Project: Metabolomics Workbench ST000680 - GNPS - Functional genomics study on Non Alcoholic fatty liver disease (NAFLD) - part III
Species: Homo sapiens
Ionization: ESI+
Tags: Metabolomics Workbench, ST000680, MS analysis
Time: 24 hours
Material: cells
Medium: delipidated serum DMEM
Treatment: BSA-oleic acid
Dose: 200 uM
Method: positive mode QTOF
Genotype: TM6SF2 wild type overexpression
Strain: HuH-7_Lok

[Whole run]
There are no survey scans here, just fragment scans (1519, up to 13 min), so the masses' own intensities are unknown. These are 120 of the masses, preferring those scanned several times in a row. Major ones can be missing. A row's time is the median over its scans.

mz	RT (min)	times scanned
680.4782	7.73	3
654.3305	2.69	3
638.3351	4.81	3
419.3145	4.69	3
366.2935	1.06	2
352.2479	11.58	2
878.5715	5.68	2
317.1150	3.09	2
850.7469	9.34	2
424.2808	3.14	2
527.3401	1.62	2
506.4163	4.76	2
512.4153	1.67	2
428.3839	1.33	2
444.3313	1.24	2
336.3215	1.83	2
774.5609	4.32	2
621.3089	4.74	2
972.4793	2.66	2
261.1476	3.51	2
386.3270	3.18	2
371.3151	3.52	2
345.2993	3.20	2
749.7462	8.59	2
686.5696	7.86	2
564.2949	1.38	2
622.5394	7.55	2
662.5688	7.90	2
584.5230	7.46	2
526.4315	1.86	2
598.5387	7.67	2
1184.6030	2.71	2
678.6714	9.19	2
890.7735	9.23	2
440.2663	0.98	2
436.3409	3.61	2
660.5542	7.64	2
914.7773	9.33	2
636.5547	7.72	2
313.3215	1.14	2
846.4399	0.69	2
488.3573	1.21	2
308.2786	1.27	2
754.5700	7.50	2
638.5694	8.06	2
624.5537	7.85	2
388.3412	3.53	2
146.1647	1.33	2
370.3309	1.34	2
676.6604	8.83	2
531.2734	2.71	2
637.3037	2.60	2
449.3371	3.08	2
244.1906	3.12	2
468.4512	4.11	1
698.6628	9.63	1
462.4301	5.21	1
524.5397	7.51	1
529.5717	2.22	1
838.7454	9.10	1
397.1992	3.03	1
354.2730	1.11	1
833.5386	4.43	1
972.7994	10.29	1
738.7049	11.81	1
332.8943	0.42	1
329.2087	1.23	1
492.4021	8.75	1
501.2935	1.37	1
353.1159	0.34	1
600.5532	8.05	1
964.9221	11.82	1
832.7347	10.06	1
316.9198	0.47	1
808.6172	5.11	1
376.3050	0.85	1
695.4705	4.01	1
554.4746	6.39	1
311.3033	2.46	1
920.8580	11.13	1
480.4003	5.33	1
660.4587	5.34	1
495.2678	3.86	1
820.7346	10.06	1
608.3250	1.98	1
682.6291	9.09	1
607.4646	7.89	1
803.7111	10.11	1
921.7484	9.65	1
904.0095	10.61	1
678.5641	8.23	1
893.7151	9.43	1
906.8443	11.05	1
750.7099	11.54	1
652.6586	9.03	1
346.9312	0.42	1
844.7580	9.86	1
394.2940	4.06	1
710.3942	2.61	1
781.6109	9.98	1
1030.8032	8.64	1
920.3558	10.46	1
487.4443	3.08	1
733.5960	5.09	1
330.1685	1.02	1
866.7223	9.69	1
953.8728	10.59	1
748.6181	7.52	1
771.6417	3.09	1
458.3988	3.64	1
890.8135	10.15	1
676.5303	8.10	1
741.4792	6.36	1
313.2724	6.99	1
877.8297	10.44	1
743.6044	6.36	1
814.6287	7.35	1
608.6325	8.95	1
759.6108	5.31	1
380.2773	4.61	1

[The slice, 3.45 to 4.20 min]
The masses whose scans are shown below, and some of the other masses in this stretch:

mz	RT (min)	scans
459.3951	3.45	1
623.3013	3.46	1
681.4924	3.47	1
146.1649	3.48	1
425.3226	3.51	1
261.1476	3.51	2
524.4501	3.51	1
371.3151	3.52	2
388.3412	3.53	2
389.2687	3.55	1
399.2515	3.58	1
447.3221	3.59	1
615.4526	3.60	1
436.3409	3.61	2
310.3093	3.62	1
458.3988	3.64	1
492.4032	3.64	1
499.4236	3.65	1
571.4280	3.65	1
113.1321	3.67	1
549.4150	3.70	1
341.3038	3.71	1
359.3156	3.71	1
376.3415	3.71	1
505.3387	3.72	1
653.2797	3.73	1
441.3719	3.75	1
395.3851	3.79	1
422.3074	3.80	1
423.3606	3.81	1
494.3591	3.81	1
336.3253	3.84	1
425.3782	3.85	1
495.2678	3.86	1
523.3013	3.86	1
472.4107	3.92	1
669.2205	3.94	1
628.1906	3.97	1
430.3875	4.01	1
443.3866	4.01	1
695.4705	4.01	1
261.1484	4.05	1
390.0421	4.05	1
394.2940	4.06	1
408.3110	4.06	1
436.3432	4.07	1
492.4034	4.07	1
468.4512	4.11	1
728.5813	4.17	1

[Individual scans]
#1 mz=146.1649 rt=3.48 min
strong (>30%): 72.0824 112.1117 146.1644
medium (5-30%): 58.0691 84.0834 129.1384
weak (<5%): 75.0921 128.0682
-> Best ion formula, uncertain: C7H20N3+. This spectrum alone may not be enough to confirm it. Much of the strong signal is not assigned to this ion.

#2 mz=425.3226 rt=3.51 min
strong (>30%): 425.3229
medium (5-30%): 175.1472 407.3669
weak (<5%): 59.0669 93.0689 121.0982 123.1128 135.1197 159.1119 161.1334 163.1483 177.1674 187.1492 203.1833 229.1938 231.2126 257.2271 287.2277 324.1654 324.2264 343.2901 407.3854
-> The ion is C23H46NaO5+. Another ion of the same compound would help confirm this.

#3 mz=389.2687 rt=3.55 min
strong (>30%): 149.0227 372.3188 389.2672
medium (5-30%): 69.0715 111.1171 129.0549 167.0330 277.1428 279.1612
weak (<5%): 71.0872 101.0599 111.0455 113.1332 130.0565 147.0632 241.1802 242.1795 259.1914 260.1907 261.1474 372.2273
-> Tentatively 2-O-(2-cyclohexylethyl) 1-O-octyl benzene-1,2-dicarboxylate, CCCCCCCCOC(=O)c1ccccc1C(=O)OCCC1CCCCC1 or a related isomer (C24H36O4, [M+H]+). Confidence 0.51.
Assigned peaks:
111.1171 C8H15+
129.0549 C6H9O3+
149.0227 C8H5O3+
167.0330 C8H7O4+
277.1428 C16H21O4+
389.2672 C24H37O4+ (precursor)
Possible structures for C24H36O4 [M+H]+ (probability):
2-O-(2-cyclohexylethyl) 1-O-octyl benzene-1,2-dicarboxylate, CCCCCCCCOC(=O)c1ccccc1C(=O)OCCC1CCCCC1 (14%)
2-[(E)-hexadec-7-enoxy]carbonylbenzoic acid, CCCCCCCCC=CCCCCCCOC(=O)c1ccccc1C(=O)O (11%)
not listed (75%)

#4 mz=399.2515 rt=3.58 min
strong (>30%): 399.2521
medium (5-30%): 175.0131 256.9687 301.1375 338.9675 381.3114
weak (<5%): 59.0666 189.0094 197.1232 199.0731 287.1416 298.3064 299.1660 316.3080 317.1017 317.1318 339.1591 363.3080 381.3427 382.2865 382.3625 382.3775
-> Best ion formula, uncertain: C23H36NaO4+. This scan alone may not settle the call.

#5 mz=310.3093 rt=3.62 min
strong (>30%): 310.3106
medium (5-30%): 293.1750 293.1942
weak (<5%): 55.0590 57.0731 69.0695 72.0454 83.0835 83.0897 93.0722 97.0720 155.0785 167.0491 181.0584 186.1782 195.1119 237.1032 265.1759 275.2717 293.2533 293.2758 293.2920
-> Neutral losses: H2O + NH3 to 275.2717. By mass alone: 72.0454 C3H6NO+, 69.0695 C5H9+.

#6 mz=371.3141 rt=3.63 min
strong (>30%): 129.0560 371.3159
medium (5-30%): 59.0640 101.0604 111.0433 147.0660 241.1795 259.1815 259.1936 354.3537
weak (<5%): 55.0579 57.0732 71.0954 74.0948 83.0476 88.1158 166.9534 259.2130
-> The ion is C22H43O4+. Another ion of the same compound would help confirm this.

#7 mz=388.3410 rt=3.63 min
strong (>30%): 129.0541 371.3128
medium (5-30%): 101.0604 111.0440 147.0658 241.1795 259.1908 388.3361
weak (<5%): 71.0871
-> The ion is C22H46NO4+.

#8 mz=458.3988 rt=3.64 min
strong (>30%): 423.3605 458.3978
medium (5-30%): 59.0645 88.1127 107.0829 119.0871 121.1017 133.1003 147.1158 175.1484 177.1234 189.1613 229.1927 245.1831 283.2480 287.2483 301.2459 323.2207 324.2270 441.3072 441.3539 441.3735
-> The ion is C30H52NO2+. Confidence 0.92.
Assigned peaks:
88.1127 C5H14N+
121.1017 C9H13+
133.1003 C10H13+
147.1158 C11H15+
175.1484 C13H19+
423.3605 C30H47O+ loss of H2O + NH3
441.3735 C30H49O2+ loss of NH3
458.3978 C30H52NO2+ (precursor)

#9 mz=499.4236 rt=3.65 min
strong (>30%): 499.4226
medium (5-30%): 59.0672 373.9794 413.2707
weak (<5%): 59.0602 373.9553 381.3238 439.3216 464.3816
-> Best ion formula, uncertain: C32H55N2O2+. Another ion of the same compound would help confirm this.

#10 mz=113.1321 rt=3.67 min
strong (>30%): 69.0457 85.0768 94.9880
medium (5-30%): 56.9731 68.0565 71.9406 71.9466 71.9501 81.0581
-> Best ion formula, uncertain: C8H17+.

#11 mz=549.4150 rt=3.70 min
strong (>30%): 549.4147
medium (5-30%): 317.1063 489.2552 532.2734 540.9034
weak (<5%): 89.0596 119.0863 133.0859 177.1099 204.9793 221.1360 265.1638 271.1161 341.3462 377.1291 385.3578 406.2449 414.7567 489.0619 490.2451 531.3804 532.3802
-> By mass alone: 119.0863 C9H11+, 89.0596 C4H9O2+.

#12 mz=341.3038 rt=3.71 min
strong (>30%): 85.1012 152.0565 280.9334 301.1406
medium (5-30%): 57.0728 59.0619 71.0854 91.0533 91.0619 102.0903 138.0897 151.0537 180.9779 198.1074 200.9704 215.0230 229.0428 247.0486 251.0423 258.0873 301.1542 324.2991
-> By mass alone: 85.1012 C6H13+, 71.0854 C5H11+.

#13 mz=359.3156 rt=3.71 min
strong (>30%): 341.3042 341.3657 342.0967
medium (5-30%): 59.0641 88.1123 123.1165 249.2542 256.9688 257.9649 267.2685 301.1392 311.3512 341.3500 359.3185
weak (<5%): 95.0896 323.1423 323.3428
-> A weak lead: MG 18:0, C21H42O4, [M+H]+.

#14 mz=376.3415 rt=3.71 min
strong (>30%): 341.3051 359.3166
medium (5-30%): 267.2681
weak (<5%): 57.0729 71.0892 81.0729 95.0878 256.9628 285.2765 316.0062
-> Elutes with scan 13, and the two masses fit one molecule, C21H42O4, as [M+H]+ there and [M+NH4]+ here. The ion is then C21H46NO4+.
Assigned peaks:
267.2681 C18H35O+
341.3051 C21H41O3+ loss of H2O + NH3
359.3166 C21H43O4+ loss of NH3

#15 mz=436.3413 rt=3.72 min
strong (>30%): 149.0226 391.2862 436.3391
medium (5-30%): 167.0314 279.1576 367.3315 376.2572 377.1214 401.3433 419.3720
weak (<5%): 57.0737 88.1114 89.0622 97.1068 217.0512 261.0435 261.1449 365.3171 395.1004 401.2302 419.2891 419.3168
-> Best ion formula, uncertain: C26H46NO4+. Another ion of the same compound would help confirm this. Confidence 0.72.
Assigned peaks:
149.0226 C8H5O3+
279.1576 C16H23O4+
391.2862 C24H39O4+ loss of C2H7N
419.3168 C26H43O4+ loss of NH3
436.3391 C26H46NO4+ (precursor)

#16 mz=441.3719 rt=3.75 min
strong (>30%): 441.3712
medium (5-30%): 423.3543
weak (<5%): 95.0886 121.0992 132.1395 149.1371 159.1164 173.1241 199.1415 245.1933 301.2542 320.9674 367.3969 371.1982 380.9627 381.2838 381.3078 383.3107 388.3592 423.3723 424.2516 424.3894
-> Best ion formula, uncertain: C30H49O2+.

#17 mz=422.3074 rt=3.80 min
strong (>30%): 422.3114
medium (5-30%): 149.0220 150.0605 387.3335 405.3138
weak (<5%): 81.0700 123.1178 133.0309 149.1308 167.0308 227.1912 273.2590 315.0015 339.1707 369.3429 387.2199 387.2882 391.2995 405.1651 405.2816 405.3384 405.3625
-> Neutral losses: NH3 to 405.2816. By mass alone: 123.1178 C9H15+, 81.0700 C6H9+.

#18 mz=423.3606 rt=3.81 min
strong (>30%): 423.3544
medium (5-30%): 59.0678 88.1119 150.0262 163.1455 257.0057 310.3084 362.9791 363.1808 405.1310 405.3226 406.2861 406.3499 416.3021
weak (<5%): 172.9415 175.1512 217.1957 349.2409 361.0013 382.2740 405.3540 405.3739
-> By mass alone: 88.1119 C5H14N+.

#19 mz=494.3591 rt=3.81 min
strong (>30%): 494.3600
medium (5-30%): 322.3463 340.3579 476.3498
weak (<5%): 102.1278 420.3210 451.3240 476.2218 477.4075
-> Lipid LPE O-20:1 (C25H52NO6P, [M+H]+); chains and positions are not fixed. Confidence 0.91.
Assigned peaks:
322.3463 C22H44N+
340.3579 C22H46NO+
420.3210 C22H47NO4P+ loss of C3H6O2
476.3498 C25H51NO5P+ loss of H2O
494.3600 C25H53NO6P+ (precursor)

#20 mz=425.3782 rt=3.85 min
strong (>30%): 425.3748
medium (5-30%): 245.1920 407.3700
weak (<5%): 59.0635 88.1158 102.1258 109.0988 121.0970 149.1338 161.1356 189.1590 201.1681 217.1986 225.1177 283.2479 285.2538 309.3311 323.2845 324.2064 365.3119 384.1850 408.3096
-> Neutral losses: H2O to 407.3700. By mass alone: 121.0970 C4H13N2O2+.

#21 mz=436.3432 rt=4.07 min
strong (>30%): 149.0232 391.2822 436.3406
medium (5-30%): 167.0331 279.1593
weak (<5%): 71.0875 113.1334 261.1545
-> C26H46NO4+; most likely C26H42O4 as [M+NH4]+. No structure assigned. Confidence 0.94.
Assigned peaks:
149.0232 C8H5O3+
167.0331 C8H7O4+
279.1593 C16H23O4+
391.2822 C24H39O4+ loss of C2H7N
436.3406 C26H46NO4+ (precursor)

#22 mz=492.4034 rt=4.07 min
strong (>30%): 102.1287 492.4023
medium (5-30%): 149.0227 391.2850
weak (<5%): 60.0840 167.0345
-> Best ion formula, uncertain: C30H54NO4+. This scan alone may not settle the call. Confidence 0.80.
Assigned peaks:
149.0227 C8H5O3+
391.2850 C24H39O4+
492.4023 C30H54NO4+ (precursor)

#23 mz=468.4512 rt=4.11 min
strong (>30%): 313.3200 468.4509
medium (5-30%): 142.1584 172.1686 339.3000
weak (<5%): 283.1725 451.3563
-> Best ion formula, uncertain: C28H58N3O2+. Confidence 0.62.
Assigned peaks:
142.1584 C9H20N+
172.1686 C10H22NO+
313.3200 C19H41N2O+
339.3000 C20H39N2O2+
468.4509 C28H58N3O2+ (precursor)

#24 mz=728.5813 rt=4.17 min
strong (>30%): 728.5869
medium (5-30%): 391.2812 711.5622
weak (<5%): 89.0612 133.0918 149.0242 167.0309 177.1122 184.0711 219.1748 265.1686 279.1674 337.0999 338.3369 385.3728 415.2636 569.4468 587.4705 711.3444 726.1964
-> Best ion formula, uncertain: C38H82NO11+. This scan alone may not settle the call.

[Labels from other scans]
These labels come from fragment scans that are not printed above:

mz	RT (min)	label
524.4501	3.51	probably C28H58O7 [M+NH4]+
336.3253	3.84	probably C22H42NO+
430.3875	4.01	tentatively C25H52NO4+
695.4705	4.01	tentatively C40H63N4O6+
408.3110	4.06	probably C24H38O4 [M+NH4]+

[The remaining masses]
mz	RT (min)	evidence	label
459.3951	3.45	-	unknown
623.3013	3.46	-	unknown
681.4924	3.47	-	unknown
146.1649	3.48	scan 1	tentatively C7H20N3+ (the spectrum may be mixed)
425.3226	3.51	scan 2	probably C23H46NaO5+
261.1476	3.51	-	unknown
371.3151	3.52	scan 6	probably C22H43O4+
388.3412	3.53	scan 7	probably C22H46NO4+
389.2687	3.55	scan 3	tentatively 2-O-(2-cyclohexylethyl) 1-O-octyl benzene-1,2-dicarboxylate or an isomer, C24H36O4 [M+H]+, usually a lab contaminant
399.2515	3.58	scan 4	tentatively C23H36NaO4+
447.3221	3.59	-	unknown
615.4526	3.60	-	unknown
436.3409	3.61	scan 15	tentatively C26H46NO4+
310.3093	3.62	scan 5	unknown
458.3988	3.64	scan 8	C30H52NO2+
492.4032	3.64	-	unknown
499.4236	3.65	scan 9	tentatively C32H55N2O2+
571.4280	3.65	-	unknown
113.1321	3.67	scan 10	tentatively C8H17+
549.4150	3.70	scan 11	unknown
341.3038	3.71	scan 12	unknown
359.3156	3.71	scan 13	tentatively MG 18:0, C21H42O4 [M+H]+
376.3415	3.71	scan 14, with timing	probably [M+NH4]+ of the molecule that gives 359.3156 (tentatively MG 18:0)
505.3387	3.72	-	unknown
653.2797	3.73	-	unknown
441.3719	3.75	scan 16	tentatively C30H49O2+
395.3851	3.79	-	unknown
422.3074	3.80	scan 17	unknown
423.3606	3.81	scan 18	unknown
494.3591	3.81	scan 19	LPE O-20:1, C25H52NO6P [M+H]+
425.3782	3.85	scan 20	unknown
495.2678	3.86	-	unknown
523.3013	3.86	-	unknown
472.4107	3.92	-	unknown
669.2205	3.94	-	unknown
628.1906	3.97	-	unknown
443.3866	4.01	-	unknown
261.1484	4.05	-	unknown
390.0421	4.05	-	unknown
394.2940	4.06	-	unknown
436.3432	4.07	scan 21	probably C26H42O4 [M+NH4]+
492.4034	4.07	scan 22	tentatively C30H54NO4+
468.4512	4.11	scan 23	tentatively C28H58N3O2+
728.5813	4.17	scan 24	tentatively C38H82NO11+

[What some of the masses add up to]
- At 3.71 min, 2 masses probably come from one molecule, tentatively MG 18:0 (C21H42O4): 359.3156 [M+H]+ and 376.3415 [M+NH4]+.